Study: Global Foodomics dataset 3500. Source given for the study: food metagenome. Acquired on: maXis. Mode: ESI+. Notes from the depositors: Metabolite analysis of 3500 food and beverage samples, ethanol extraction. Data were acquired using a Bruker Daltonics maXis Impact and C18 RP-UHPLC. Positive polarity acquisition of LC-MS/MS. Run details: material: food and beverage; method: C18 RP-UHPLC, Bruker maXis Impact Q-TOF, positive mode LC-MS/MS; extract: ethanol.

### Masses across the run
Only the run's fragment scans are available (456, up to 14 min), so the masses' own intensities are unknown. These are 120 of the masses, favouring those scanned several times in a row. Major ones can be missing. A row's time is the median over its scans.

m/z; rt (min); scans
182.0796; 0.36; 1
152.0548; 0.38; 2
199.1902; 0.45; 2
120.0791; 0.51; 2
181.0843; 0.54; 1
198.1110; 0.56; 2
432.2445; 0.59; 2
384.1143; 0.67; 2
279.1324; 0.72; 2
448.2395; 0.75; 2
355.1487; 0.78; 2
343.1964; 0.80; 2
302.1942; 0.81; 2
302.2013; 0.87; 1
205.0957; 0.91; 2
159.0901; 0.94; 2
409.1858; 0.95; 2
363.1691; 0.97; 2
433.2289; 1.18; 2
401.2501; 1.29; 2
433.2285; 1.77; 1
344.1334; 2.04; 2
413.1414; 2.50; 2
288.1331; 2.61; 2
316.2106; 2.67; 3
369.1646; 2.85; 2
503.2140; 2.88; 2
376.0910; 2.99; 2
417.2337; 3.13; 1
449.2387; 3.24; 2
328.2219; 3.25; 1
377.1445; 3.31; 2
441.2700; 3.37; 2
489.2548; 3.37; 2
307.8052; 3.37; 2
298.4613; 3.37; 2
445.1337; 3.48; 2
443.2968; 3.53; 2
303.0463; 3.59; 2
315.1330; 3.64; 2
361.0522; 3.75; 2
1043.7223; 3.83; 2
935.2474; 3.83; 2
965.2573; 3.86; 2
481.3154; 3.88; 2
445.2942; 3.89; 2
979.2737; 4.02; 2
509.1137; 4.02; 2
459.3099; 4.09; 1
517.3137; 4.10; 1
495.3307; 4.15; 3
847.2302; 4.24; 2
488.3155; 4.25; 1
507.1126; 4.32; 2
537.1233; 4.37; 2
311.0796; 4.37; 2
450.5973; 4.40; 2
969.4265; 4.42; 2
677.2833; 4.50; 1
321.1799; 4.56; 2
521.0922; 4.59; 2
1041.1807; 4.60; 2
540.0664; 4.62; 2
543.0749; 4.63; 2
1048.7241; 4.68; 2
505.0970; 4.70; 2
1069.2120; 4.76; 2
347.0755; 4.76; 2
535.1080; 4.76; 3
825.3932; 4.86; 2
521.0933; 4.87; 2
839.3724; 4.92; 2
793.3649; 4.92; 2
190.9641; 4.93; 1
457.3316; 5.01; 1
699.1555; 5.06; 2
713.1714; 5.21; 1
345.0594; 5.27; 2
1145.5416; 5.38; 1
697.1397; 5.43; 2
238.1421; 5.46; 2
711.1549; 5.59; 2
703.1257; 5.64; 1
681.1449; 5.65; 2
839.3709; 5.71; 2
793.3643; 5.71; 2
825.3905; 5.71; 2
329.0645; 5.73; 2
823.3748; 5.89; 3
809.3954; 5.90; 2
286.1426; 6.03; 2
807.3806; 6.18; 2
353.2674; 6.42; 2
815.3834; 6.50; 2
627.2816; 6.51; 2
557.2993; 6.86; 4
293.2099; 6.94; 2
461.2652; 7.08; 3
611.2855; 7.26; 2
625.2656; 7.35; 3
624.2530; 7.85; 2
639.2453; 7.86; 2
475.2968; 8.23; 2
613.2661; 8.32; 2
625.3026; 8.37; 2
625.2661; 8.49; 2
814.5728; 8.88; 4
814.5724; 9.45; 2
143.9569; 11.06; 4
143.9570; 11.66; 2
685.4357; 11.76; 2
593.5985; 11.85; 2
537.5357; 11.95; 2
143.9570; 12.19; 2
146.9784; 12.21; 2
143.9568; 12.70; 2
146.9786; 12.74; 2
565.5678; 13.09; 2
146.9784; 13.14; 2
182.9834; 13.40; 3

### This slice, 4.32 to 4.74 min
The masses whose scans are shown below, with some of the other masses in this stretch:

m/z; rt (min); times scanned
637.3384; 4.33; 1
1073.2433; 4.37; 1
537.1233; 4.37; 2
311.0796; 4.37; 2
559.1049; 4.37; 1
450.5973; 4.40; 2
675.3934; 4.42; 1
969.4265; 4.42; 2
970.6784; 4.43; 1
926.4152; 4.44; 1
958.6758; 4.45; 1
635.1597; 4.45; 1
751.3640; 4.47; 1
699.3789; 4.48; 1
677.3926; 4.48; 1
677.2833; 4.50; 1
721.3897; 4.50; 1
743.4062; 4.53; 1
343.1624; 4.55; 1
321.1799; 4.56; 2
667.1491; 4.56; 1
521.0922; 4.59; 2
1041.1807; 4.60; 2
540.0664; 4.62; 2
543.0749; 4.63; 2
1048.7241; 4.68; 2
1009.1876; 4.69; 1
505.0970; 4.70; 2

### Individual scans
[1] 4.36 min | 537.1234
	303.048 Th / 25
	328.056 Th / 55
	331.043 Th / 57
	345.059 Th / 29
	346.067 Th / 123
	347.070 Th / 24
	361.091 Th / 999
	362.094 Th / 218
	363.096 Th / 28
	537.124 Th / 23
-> Ion C24H25O14+, likely [M+H]+ of C24H24O14; structure open. Class: Flavonoids.
Fragment ions: m/z 361.091 C18H17O8+ (C6H8O6 lost); m/z 537.124 C24H25O14+ precursor

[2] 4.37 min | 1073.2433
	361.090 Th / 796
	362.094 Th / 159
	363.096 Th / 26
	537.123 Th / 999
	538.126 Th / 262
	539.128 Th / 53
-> Appears at about the same time as scan 1, and the two masses fit one molecule, C24H24O14, as [M+H]+ there and [2M+H]+ here. So this ion is probably C48H49O28+.

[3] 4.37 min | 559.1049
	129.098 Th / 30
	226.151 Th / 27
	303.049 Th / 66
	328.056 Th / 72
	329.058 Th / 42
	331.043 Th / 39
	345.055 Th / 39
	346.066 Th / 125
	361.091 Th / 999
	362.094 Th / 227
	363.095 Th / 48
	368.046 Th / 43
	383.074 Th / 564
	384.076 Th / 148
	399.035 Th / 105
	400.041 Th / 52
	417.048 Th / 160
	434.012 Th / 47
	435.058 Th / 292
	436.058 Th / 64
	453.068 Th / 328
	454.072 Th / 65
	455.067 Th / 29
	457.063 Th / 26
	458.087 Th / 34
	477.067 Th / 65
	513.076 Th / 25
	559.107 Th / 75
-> Comes out with scan 1, and together they fit one molecule, C24H24O14, as [M+H]+ there and [M+Na]+ here. The ion is then C24H24NaO14+.

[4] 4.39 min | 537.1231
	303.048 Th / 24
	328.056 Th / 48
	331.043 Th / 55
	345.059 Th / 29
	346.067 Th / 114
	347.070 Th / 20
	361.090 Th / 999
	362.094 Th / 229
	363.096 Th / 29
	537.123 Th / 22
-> Ion C24H25O14+, likely [M+H]+ of C24H24O14; structure open. Class: Flavonoids.
Fragment ions: m/z 331.043 C16H11O8+; m/z 361.090 C18H17O8+ (C6H8O6 lost); m/z 537.123 C24H25O14+ precursor

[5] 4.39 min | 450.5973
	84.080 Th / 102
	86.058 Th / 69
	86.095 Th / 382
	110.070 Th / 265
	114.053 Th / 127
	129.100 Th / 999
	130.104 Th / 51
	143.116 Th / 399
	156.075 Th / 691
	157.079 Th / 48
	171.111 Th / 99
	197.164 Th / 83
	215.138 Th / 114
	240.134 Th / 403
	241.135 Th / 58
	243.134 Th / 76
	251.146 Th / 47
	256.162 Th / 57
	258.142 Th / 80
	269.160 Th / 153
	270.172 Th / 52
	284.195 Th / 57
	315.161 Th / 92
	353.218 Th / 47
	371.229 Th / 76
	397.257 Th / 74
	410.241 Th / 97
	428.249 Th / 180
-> By mass alone: 86.095 C5H12N+, 86.058 C4H8NO+, 84.080 C5H10N+. Formula: undetermined. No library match.

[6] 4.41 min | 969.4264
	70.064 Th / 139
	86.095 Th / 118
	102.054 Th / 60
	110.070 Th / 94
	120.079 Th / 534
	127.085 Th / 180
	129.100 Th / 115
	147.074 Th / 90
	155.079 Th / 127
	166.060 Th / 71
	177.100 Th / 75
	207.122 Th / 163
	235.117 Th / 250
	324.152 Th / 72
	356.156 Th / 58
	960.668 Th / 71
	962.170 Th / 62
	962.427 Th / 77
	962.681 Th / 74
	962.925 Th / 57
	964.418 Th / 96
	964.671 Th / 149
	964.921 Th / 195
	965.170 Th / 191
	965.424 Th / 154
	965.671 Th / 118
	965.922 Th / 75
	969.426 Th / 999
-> By mass alone: 102.054 C4H8NO2+, 86.095 C5H12N+, 70.064 C4H8N+. Formula: undetermined. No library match.

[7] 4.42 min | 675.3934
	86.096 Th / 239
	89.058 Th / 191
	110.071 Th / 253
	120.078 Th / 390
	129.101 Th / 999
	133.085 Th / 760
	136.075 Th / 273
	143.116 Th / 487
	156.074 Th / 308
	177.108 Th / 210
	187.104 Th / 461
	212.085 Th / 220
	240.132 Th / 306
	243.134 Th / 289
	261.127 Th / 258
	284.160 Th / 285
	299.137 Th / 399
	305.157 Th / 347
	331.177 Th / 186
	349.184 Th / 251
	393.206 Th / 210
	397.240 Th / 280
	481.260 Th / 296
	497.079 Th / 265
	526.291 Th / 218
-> By mass alone: 89.058 C4H9O2+, 86.096 C5H12N+. Formula: undetermined. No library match.

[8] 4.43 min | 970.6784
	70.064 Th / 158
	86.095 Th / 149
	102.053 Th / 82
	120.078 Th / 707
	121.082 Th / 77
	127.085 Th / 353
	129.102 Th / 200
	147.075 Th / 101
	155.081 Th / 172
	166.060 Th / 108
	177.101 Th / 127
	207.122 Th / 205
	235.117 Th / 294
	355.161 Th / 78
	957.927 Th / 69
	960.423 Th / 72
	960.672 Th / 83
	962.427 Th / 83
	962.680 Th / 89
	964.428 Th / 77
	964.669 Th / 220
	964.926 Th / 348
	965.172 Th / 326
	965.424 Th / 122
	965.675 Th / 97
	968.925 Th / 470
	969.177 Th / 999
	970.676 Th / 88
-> By mass alone: 102.053 C4H8NO2+, 86.095 C5H12N+, 70.064 C4H8N+. Formula: undetermined. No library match.

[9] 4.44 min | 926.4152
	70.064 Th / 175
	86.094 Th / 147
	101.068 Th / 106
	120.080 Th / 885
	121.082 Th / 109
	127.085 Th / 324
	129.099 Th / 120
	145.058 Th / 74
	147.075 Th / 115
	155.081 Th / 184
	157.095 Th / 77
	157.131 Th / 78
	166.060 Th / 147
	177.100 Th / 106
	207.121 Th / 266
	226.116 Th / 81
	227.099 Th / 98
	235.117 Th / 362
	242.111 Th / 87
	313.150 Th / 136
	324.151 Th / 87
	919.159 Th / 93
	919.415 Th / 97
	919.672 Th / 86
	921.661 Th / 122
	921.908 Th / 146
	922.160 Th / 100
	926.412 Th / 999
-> By mass alone: 145.058 C5H9N2O3+, 86.094 C5H12N+, 70.064 C4H8N+. Formula: undetermined. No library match.

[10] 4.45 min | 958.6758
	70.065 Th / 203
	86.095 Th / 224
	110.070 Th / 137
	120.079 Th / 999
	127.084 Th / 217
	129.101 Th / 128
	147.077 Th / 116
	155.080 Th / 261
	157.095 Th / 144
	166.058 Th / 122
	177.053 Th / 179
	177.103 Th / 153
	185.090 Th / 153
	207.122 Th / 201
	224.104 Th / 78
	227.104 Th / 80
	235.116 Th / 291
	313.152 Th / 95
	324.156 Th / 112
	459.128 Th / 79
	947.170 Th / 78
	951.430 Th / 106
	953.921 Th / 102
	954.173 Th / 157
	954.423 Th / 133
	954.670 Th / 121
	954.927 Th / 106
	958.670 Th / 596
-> By mass alone: 86.095 C5H12N+, 70.065 C4H8N+. Formula: undetermined. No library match.

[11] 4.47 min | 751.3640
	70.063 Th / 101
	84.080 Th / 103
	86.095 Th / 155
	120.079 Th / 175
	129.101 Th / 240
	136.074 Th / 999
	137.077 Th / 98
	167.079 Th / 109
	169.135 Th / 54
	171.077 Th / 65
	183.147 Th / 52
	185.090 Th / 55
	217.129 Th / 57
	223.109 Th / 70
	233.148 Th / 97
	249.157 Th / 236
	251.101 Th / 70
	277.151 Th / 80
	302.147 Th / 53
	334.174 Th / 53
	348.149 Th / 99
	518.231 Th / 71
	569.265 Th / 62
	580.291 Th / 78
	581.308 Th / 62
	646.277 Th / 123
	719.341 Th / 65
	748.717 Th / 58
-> By mass alone: 86.095 C5H12N+, 84.080 C5H10N+, 70.063 C4H8N+. Formula: undetermined. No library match.

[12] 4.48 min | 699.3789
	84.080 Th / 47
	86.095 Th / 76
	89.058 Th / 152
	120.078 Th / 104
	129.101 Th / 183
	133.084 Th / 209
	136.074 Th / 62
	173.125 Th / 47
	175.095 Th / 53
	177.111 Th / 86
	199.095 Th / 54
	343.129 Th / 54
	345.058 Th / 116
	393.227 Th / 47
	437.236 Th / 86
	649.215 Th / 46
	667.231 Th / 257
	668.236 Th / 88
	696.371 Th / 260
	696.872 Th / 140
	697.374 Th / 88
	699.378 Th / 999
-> By mass alone: 89.058 C4H9O2+, 86.095 C5H12N+, 84.080 C5H10N+. Formula: undetermined. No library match.

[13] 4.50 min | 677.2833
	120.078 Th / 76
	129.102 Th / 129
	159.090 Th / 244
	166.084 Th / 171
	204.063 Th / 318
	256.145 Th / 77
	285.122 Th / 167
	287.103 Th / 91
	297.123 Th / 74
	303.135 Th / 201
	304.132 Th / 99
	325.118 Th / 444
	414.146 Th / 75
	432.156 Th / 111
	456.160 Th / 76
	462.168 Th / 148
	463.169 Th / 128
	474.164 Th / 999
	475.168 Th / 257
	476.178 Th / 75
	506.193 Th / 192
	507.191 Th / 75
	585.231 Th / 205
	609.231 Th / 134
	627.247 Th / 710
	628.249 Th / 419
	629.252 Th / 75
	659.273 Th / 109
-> Ion C35H41N4O10+, likely [M+H]+ of C35H40N4O10; structure open.
Fragment ions: m/z 120.078 C8H10N+; m/z 129.102 C6H13N2O+; m/z 159.090 C10H11N2+; m/z 166.084 C9H12NO2+; m/z 204.063 C11H10NO3+; m/z 256.145 C8H22N3O6+; m/z 462.168 C23H28NO9+; m/z 474.164 C26H24N3O6+; m/z 476.178 C26H26N3O6+; m/z 585.231 C32H33N4O7+ (C3H8O3 lost)
Ranked candidates for C35H40N4O10 [M+H]+: Ep-PxB-3, COC(=O)C1C(=O)c2c([nH]c(Cc3[nH]c(C=O)c(C)c3CCO)c2C)C1c1[nH]c(C=C2NC(=O)C(C(O)CO)=C2C)c(C)c1CCC(=O)O (in silico): 0.11; other: 0.89

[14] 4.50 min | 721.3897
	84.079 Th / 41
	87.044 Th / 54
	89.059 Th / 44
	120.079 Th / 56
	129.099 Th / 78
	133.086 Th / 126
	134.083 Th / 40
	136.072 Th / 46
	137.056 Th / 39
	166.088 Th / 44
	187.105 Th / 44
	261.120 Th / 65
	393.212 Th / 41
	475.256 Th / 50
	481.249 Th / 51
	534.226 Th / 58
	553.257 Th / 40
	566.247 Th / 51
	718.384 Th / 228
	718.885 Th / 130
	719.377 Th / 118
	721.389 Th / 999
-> By mass alone: 89.059 C4H9O2+, 87.044 C4H7O2+, 84.079 C5H10N+. Formula: undetermined. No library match.

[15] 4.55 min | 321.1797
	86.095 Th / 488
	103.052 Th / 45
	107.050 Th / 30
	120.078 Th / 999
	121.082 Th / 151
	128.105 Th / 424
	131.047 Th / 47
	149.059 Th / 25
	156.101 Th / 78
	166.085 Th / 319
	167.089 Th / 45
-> Ion C17H25N2O4+, likely [M+H]+ of C17H24N2O4; structure open. Class: Carboxylic acids and derivatives.
Fragment ions: m/z 86.095 C5H12N+; m/z 103.052 C8H7+; m/z 120.078 C8H10N+; m/z 128.105 C7H14NO+ (C10H11NO3 lost); m/z 131.047 C9H7O+ (C8H18N2O3 lost); m/z 156.101 C8H14NO2+ (C9H11NO2 lost); m/z 166.085 C9H12NO2+ (C8H13NO2 lost)
Ranked candidates for C17H24N2O4 [M+H]+: CC(=O)NC(CC(C)C)C(=O)NC(Cc1ccccc1)C(=O)O: 0.20; CCC(C)C(NC(C)=O)C(=O)NC(Cc1ccccc1)C(=O)O (in silico): 0.16; other: 0.64

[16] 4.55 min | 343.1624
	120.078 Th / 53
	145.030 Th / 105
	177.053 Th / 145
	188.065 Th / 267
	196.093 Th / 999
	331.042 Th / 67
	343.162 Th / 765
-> Elutes with scan 15, and together they fit one molecule, C17H24N2O4, as [M+H]+ there and [M+Na]+ here. So this ion is probably C17H24N2NaO4+.
Fragment ions: m/z 177.053 C10H9O3+ (C7H15N2NaO lost); m/z 188.065 C9H11NNaO2+ (C8H13NO2 lost); m/z 343.162 C17H24N2NaO4+ precursor

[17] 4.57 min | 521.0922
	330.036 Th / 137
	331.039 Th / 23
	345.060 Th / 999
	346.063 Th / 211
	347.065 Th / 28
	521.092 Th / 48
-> Ion formula C23H21O14+; adduct and structure open.

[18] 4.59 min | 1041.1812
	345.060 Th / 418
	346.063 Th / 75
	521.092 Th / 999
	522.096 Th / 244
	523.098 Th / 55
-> Ion formula C46H41O28+; adduct and structure open. Some main peaks are unassigned, so the spectrum may be mixed.

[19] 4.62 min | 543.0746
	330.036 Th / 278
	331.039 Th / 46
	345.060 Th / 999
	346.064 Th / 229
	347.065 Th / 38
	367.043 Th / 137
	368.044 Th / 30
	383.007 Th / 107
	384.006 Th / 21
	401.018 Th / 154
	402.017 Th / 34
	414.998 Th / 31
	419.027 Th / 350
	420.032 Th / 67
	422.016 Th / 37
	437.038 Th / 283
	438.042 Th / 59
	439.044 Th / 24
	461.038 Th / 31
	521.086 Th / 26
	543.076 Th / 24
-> Ion formula C23H20NaO14+; adduct and structure open.

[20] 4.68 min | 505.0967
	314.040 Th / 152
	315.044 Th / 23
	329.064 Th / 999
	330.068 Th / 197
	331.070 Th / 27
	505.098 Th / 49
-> Ion C23H21O13+, likely [M+H]+ of C23H20O13; structure open.
Fragment ions: m/z 329.064 C17H13O7+ (C6H8O6 lost); m/z 505.098 C23H21O13+ precursor

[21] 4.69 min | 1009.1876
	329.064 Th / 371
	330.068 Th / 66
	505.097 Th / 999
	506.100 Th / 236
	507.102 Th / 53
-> Elutes with scan 20, and the two masses fit one molecule, C23H20O13, as [M+H]+ there and [2M+H]+ here. So this ion is probably C46H41O26+.

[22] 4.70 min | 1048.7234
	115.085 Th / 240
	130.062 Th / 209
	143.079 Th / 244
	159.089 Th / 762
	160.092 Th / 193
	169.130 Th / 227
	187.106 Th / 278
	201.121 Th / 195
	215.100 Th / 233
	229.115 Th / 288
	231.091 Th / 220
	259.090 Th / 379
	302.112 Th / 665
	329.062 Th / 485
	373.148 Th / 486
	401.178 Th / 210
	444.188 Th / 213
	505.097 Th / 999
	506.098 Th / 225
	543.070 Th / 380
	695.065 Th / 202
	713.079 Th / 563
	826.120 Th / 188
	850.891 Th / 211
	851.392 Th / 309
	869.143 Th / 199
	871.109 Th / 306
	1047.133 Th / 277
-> By mass alone: 115.085 C5H11N2O+. Formula: undetermined. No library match.

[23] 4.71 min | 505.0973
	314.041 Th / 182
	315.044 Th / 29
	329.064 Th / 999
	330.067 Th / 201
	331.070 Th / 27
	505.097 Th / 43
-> Ion C23H21O13+, likely [M+H]+ of C23H20O13; structure open.
Fragment ions: m/z 329.064 C17H13O7+ (C6H8O6 lost); m/z 505.097 C23H21O13+ precursor

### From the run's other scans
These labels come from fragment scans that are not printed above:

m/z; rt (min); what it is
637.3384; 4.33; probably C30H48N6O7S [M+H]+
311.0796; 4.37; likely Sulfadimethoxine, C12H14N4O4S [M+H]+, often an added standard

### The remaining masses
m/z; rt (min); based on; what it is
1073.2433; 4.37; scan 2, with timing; probably [2M+H]+ of the molecule that gives 537.1233 (C24H24O14)
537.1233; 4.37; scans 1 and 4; probably C24H24O14 [M+H]+
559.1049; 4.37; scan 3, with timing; probably [M+Na]+ of the molecule that gives 537.1233 (C24H24O14)
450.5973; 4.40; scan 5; not assigned
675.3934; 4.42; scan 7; not assigned
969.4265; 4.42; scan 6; not assigned
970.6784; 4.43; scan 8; not assigned
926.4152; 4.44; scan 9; not assigned
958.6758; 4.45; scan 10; not assigned
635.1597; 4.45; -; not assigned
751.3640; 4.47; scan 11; not assigned
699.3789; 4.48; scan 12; not assigned
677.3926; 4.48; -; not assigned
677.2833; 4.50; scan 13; probably C35H40N4O10 [M+H]+
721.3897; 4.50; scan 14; not assigned
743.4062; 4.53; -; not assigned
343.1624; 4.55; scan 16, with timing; probably [M+Na]+ of the molecule that gives 321.1799 (C17H24N2O4)
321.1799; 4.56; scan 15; probably C17H24N2O4 [M+H]+
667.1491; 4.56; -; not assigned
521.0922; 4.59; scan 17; probably C23H21O14+
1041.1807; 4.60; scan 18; probably C46H41O28+ (the spectrum may be mixed)
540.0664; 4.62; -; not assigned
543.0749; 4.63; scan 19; probably C23H20NaO14+
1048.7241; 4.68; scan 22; not assigned
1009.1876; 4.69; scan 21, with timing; probably [2M+H]+ of the molecule that gives 505.0970 (C23H20O13)
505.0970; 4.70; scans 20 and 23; probably C23H20O13 [M+H]+

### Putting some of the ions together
- At 4.37 min, 3 masses probably come from one molecule, C24H24O14: 537.1233 [M+H]+, 559.1049 [M+Na]+ and 1073.2433 [2M+H]+.
- At 4.56 min, 2 masses probably come from one molecule, C17H24N2O4: 321.1799 [M+H]+ and 343.1624 [M+Na]+.
- At 4.70 min, 2 masses probably come from one molecule, C23H20O13: 505.0970 [M+H]+ and 1009.1876 [2M+H]+.